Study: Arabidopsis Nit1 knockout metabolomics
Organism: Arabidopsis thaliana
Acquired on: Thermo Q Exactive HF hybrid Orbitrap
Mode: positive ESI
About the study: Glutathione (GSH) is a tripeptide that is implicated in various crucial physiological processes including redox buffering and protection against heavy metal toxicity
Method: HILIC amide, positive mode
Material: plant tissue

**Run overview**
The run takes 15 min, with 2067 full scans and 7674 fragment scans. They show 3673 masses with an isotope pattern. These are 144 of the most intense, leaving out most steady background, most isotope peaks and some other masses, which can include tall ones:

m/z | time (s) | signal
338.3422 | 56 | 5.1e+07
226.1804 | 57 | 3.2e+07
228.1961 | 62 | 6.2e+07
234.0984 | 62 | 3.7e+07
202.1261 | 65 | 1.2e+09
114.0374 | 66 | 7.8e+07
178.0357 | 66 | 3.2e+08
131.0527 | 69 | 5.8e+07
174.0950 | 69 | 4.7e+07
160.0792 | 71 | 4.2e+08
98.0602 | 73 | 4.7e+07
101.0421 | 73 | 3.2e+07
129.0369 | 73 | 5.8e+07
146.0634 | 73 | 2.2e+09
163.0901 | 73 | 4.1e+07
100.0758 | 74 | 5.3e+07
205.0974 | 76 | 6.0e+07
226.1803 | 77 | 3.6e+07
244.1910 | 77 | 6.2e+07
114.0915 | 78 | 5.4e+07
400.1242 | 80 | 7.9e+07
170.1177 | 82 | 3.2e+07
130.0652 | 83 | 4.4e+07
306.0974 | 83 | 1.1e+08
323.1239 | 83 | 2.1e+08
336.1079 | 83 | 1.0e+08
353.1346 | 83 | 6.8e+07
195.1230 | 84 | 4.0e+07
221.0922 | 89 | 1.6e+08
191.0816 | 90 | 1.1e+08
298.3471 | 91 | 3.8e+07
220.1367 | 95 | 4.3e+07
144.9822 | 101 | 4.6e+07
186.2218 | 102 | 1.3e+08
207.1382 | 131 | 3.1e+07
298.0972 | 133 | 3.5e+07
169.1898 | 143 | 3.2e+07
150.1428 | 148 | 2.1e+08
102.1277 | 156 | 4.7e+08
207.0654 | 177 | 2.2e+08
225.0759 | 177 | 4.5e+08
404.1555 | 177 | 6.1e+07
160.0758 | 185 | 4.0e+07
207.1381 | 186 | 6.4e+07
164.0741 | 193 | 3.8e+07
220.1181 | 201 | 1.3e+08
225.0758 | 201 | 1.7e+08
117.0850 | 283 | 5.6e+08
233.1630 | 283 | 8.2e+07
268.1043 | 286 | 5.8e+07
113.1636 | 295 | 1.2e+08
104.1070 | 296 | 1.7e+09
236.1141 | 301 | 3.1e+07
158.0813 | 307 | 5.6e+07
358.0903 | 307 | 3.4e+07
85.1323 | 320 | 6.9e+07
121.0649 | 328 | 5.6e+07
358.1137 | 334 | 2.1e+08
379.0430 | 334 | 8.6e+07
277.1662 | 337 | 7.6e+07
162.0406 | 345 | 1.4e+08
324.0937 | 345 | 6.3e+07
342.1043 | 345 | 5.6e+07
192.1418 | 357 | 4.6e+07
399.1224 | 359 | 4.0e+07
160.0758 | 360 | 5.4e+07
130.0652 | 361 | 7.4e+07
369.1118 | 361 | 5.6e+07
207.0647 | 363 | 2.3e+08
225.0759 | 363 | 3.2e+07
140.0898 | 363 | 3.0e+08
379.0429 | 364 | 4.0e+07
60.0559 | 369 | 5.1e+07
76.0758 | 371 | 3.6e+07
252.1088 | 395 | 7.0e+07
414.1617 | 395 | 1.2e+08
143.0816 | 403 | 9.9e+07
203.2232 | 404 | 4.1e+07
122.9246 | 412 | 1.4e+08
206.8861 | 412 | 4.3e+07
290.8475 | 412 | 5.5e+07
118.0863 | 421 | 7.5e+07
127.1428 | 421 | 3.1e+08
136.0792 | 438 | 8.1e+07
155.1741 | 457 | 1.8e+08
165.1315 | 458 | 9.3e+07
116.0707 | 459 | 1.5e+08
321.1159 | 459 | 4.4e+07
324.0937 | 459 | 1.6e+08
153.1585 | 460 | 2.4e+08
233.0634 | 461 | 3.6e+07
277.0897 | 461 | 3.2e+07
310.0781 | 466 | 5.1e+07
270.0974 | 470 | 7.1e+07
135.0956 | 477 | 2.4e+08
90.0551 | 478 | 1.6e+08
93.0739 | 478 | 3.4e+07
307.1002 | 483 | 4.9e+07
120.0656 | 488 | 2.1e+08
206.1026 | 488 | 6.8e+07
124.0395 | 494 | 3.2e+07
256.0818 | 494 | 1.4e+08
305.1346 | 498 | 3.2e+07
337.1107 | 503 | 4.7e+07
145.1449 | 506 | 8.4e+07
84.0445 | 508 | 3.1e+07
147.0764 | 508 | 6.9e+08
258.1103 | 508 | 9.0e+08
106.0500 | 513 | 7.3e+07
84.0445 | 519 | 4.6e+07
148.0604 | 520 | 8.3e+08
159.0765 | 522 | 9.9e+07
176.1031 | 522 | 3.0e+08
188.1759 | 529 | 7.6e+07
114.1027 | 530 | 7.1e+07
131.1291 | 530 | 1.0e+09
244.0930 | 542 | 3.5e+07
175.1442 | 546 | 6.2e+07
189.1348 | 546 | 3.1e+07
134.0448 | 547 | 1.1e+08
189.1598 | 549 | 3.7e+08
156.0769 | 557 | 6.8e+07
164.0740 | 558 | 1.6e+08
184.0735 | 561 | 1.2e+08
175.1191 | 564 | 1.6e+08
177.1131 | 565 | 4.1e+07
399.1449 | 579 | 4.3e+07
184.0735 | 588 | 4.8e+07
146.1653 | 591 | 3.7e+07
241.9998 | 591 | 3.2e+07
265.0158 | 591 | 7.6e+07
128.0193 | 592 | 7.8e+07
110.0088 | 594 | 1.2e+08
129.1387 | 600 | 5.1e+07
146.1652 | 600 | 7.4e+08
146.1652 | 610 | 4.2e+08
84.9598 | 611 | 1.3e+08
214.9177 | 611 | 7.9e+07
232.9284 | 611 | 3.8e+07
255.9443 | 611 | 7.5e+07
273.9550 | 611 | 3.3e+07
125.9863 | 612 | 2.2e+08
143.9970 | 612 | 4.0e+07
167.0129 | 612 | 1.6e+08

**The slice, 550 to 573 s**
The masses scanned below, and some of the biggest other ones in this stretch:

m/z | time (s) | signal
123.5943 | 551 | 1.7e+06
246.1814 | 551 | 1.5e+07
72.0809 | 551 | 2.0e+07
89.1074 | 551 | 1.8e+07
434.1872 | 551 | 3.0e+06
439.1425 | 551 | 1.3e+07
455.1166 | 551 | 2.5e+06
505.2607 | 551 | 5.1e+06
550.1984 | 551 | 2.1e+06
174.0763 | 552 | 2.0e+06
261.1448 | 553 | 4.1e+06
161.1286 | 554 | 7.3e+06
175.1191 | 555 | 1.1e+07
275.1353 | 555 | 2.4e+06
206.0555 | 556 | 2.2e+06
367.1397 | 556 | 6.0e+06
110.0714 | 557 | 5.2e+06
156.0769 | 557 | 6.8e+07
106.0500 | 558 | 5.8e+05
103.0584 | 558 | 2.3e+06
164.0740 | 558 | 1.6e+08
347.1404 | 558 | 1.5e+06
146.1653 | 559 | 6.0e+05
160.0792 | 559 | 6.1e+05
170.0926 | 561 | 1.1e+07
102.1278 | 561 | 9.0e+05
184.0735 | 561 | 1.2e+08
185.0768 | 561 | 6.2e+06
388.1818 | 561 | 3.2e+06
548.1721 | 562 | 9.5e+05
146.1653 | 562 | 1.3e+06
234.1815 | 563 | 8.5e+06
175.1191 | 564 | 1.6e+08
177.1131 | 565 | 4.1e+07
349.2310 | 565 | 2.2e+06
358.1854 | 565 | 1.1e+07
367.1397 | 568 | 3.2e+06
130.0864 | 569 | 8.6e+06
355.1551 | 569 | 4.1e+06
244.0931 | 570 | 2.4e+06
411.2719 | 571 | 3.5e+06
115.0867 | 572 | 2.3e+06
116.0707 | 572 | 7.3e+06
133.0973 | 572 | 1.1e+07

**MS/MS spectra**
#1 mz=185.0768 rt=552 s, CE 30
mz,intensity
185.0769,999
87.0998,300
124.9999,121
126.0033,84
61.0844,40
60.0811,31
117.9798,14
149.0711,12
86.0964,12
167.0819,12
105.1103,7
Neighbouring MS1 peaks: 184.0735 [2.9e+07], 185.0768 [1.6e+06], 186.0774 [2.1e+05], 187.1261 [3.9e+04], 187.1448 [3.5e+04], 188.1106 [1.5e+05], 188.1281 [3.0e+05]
Ion formula C5H15NO4P+; adduct and structure open. The selected precursor is its M+1 isotope peak.

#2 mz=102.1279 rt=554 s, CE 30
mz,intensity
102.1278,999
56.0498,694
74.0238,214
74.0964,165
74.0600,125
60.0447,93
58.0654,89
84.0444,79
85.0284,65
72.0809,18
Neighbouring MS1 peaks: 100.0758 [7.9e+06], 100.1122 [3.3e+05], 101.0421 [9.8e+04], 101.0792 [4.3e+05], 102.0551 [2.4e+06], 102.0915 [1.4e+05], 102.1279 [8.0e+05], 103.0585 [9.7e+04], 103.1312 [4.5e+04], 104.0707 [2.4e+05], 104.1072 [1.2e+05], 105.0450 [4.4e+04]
C6H16N+; most likely C6H15N as [M+H]+. No structure assigned. The spectrum may be mixed.

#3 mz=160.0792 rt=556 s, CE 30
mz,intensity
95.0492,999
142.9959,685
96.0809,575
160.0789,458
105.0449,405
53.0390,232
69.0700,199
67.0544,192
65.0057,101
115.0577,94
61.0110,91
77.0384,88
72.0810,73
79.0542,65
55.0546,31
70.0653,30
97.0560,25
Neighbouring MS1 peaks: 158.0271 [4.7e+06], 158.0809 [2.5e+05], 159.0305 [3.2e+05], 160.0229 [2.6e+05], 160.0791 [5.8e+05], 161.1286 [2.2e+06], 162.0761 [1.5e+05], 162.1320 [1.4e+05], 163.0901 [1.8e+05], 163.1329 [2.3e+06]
[M+H]+ of C7H13NOS; best candidate, uncertain: 6-methylsulfinylhexanenitrile, C[S+]([O-])CCCCCC#N. Confidence 0.52.
Candidates for C7H13NOS [M+H]+, with the chance of each:
  6-methylsulfinylhexanenitrile, C[S+]([O-])CCCCCC#N (0.52)
  6-(methylthio)hexanenitrile oxide, CSCCCCCC#[N+][O-] (0.07)
  something else (0.41)
Assigned peaks:
  53.0390 C4H5+
  61.0110 C2H5S+
  65.0057 CH5OS+
  67.0544 C5H7+
  69.0700 C5H9+
  72.0810 C4H10N+
  77.0384 C6H5+
  79.0542 C6H7+
  95.0492 C6H7O+
  96.0809 C6H10N+
  115.0577 C6H11S+
  160.0789 C7H14NOS+ (precursor)

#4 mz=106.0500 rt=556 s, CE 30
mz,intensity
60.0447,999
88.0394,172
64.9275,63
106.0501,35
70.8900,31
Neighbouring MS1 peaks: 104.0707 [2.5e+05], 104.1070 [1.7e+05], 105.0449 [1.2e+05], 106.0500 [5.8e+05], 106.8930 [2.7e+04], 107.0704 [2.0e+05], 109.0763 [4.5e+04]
[M+H]+ of C3H7NO3; best candidate, uncertain: SERINE, NC(CO)C(=O)O. Confidence 0.62. Likely class: Carboxylic acids and derivatives.
Candidates for C3H7NO3 [M+H]+, with the chance of each:
  SERINE, NC(CO)C(=O)O (0.62)
  something else (0.38)
Assigned peaks:
  60.0447 C2H6NO+
  88.0394 C3H6NO2+
  106.0501 C3H8NO3+ (precursor)

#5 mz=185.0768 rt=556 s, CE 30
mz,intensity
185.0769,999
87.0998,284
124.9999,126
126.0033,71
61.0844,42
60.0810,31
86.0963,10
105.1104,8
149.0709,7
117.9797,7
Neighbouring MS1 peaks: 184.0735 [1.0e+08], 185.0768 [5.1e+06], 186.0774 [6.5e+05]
Ion formula C5H15NO4P+; adduct and structure open. The selected precursor is its M+1 isotope peak.

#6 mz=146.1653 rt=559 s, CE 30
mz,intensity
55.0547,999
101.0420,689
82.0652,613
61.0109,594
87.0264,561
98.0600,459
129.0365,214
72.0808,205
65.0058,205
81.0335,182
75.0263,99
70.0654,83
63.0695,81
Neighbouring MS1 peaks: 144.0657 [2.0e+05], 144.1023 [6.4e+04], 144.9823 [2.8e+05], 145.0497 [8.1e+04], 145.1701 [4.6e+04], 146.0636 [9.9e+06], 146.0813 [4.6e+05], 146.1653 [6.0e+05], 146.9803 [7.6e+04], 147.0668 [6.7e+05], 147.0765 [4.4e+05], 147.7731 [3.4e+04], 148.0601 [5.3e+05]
Likely spermidine, NCCCCNCCCN or a close isomer (C7H19N3, [M+H]+). Some main peaks are unassigned, so the spectrum may be mixed. The spectrum may be mixed.

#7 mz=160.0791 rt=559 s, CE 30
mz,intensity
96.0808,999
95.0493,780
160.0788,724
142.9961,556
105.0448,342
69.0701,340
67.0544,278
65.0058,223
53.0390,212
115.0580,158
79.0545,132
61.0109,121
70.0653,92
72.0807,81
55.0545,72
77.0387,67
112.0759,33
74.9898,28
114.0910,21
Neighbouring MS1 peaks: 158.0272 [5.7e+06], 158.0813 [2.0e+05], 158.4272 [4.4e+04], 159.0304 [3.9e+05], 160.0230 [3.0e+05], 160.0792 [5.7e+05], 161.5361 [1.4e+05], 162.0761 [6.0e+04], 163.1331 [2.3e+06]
[M+H]+ of C7H13NOS; best candidate, uncertain: 6-methylsulfinylhexanenitrile, C[S+]([O-])CCCCCC#N. Confidence 0.52.
Candidates for C7H13NOS [M+H]+, with the chance of each:
  6-methylsulfinylhexanenitrile, C[S+]([O-])CCCCCC#N (0.52)
  6-(methylthio)hexanenitrile oxide, CSCCCCCC#[N+][O-] (0.07)
  something else (0.41)
Assigned peaks:
  53.0390 C4H5+
  55.0545 C4H7+
  61.0109 C2H5S+
  65.0058 CH5OS+
  67.0544 C5H7+
  69.0701 C5H9+
  70.0653 C4H8N+
  72.0807 C4H10N+
  77.0387 C6H5+
  79.0545 C6H7+
  95.0493 C6H7O+
  96.0808 C6H10N+
  115.0580 C6H11S+
  160.0788 C7H14NOS+ (precursor)

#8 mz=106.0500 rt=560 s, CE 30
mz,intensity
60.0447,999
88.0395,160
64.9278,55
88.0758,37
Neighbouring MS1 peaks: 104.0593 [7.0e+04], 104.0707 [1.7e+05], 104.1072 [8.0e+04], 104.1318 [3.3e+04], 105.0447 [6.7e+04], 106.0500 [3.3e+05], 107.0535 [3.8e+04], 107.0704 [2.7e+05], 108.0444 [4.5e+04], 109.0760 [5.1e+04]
[M+H]+ of C3H7NO3; best candidate, uncertain: SERINE, NC(CO)C(=O)O. Confidence 0.62. Likely class: Carboxylic acids and derivatives.
Candidates for C3H7NO3 [M+H]+, with the chance of each:
  SERINE, NC(CO)C(=O)O (0.62)
  something else (0.38)
Assigned peaks:
  60.0447 C2H6NO+
  88.0395 C3H6NO2+

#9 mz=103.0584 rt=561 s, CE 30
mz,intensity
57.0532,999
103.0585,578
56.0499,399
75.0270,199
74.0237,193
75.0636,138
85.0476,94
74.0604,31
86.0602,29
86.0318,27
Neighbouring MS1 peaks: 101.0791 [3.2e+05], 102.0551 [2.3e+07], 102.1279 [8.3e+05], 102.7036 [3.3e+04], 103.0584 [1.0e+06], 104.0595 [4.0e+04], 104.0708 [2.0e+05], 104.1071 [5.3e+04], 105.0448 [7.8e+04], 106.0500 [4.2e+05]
Ion formula C4H8NO2+; adduct and structure open. The selected precursor is its M+1 isotope peak.

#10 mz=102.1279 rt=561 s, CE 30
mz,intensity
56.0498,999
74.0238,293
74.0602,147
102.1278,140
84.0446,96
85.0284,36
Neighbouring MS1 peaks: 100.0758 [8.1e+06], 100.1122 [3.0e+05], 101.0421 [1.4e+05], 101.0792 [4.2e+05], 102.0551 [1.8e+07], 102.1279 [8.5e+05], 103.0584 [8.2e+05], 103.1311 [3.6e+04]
Ion formula C6H16N+; adduct and structure open. The spectrum may be mixed.

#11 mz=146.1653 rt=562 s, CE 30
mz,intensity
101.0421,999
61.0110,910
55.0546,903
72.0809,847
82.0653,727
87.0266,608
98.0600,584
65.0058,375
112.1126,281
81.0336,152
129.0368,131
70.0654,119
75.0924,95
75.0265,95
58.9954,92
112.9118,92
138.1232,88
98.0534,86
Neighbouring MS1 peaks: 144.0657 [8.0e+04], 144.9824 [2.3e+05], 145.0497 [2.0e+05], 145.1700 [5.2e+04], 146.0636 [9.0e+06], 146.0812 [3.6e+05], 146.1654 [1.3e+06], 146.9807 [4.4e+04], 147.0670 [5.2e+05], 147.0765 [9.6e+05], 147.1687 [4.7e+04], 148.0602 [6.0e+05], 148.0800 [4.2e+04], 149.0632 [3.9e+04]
Ion formula C7H20N3+; adduct and structure open. Some main peaks are unassigned, so the spectrum may be mixed. The spectrum may be mixed.

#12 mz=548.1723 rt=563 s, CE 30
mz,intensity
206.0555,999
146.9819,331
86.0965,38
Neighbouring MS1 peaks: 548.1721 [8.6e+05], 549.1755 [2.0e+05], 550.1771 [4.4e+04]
Tentative formulas, best first: C17H36NNaO15P+ 0.24. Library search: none.

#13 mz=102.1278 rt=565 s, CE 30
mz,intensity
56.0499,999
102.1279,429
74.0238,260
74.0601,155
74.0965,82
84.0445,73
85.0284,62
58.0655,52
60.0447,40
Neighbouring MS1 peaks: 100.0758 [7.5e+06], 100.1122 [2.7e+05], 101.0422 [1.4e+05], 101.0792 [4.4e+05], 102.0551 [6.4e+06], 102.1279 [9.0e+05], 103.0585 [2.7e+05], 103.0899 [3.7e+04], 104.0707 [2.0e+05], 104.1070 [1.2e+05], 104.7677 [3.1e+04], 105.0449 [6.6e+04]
Ion formula C6H16N+; adduct and structure open. The spectrum may be mixed.

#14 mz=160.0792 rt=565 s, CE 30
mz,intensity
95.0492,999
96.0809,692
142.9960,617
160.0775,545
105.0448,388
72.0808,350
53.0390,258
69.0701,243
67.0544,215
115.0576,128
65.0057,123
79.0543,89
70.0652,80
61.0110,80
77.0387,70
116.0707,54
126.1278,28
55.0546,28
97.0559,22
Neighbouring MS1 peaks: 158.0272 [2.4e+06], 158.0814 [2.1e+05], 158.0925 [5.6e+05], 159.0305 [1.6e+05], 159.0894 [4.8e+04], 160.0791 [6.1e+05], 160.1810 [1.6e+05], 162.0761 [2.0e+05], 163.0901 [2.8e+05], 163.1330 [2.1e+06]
Neutral losses: CH3NO to 115.0576. Small ions: 96.0809 C6H10N+, 72.0808 C4H10N+, 70.0652 C4H8N+, 69.0701 C5H9+, 67.0544 C5H7+, 53.0390 C4H5+. No confident formula. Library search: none.

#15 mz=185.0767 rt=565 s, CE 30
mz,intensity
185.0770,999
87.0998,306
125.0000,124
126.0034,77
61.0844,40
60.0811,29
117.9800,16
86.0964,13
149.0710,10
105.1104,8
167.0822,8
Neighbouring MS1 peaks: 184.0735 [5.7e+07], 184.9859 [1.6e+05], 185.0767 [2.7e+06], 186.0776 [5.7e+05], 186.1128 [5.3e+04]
Ion formula C5H15NO4P+; adduct and structure open. The selected precursor is its M+1 isotope peak.

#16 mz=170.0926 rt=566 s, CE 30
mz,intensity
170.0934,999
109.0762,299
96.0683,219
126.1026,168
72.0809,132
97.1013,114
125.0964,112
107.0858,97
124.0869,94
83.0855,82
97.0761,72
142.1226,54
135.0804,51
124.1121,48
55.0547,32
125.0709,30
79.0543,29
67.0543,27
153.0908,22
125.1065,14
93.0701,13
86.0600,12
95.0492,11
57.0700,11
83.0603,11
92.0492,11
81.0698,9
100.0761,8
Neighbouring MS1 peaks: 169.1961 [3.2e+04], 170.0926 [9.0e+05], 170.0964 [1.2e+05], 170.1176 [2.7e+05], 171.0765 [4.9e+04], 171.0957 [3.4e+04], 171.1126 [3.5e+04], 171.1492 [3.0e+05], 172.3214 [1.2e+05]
[M+H]+ of C7H11N3O2; best candidate, uncertain: 3-methylhistidine, Cn1cncc1CC(N)C(=O)O. Confidence 0.69. Likely class: Carboxylic acids and derivatives.
Candidates for C7H11N3O2 [M+H]+, with the chance of each:
  3-methylhistidine, Cn1cncc1CC(N)C(=O)O (0.69)
  1-Methyl-L-histidine, Cn1cnc(CC(N)C(=O)O)c1 (0.06)
  2-amino-3-(2-amino-3H-pyrrol-4-yl)propanoic acid, NC1=NC=C(CC(N)C(=O)O)C1 (0.05)
  something else (0.20)
Assigned peaks:
  55.0547 C4H7+
  67.0543 C5H7+
  72.0809 C4H10N+
  79.0543 C6H7+
  83.0855 C6H11+
  86.0600 C4H8NO+
  97.0761 C5H9N2+
  109.0762 C6H9N2+
  124.0869 C6H10N3+
  125.0709 C6H9N2O+
  126.1026 C6H12N3+
  170.0934 C7H12N3O2+ (precursor)

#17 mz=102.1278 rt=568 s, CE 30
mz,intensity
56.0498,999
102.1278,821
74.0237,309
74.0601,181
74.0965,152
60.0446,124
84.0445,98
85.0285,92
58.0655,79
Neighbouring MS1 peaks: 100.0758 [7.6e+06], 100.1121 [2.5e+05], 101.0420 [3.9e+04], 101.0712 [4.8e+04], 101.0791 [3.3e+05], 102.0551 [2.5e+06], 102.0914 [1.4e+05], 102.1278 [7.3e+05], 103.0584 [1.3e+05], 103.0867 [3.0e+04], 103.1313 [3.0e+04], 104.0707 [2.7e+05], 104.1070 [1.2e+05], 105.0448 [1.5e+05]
C6H16N+; most likely C6H15N as [M+H]+. No structure assigned. The spectrum may be mixed.

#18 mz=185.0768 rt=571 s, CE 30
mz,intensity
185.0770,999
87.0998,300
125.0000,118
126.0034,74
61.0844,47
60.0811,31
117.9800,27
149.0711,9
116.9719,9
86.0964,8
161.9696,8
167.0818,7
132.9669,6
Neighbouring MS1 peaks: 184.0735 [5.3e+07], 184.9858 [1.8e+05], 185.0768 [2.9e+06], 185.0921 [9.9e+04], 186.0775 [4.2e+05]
Ion formula C5H15NO4P+; adduct and structure open. The selected precursor is its M+1 isotope peak.

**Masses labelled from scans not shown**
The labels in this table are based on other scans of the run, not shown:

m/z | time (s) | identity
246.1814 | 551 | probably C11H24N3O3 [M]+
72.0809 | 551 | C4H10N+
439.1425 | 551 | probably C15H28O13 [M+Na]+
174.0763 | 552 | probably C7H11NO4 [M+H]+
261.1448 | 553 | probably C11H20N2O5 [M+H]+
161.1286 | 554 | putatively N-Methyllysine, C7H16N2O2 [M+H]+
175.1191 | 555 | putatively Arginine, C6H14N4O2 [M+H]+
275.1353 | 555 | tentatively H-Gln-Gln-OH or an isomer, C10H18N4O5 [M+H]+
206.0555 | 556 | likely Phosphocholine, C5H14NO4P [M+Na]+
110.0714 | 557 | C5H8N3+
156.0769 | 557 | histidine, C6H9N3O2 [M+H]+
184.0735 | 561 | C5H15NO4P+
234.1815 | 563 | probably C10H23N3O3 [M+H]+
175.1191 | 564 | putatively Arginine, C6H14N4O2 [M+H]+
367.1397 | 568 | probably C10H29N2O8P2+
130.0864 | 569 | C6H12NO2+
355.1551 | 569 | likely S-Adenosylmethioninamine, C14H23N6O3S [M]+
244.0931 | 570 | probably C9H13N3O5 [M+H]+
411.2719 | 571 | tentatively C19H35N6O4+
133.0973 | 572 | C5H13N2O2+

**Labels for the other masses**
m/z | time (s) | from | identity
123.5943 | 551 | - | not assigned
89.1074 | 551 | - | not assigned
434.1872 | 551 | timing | probably [M+NH4]+ of the molecule that gives 439.1425 (C15H28O13)
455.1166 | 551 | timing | probably [M+K]+ of the molecule that gives 439.1425 (C15H28O13)
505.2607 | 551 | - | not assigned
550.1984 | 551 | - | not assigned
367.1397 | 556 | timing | probably [2M+H]+ of the molecule that gives 206.0555 (likely Phosphocholine)
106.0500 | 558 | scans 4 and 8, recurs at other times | tentatively SERINE, C3H7NO3 [M+H]+ (perhaps background, or a peak's tail)
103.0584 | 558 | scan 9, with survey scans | probably an isotope peak of 102.0551
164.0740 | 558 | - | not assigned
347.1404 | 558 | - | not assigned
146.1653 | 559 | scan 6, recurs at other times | likely spermidine or an isomer, C7H19N3 [M+H]+ (the spectrum may be mixed) (perhaps background, or a peak's tail)
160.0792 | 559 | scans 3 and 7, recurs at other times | tentatively 6-methylsulfinylhexanenitrile, C7H13NOS [M+H]+ (perhaps background, or a peak's tail)
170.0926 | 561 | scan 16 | tentatively 3-methylhistidine, C7H11N3O2 [M+H]+
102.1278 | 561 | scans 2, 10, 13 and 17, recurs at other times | probably C6H15N [M+H]+ (the spectrum may be mixed) (perhaps background, or a peak's tail)
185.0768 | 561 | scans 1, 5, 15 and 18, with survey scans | probably an isotope peak of 184.0735
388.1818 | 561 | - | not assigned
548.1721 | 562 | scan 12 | not assigned
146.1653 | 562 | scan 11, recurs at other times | probably C7H20N3+ (the spectrum may be mixed) (perhaps background, or a peak's tail)
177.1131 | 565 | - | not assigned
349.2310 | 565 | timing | probably [2M+H]+ of the molecule that gives 175.1191 (putatively Arginine)
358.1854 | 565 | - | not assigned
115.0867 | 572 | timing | probably [M+H-H2O]+ of the molecule that gives 133.0973 (C5H12N2O2)
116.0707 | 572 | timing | probably [M+H-NH3]+ of the molecule that gives 133.0973 (C5H12N2O2)

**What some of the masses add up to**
- At 551 s, 3 masses probably come from one molecule, C15H28O13: 439.1425 [M+Na]+, 434.1872 [M+NH4]+ and 455.1166 [M+K]+.
- At 556 s, 2 masses probably come from one molecule, likely Phosphocholine (C5H14NO4P): 206.0555 [M+Na]+ and 367.1397 [2M+H]+.
- At 564 s, 2 masses probably come from one molecule, putatively Arginine (C6H14N4O2): 175.1191 [M+H]+ and 349.2310 [2M+H]+.
- At 572 s, 3 masses probably come from one molecule, C5H12N2O2: 133.0973 [M+H]+, 115.0867 [M+H-H2O]+ and 116.0707 [M+H-NH3]+.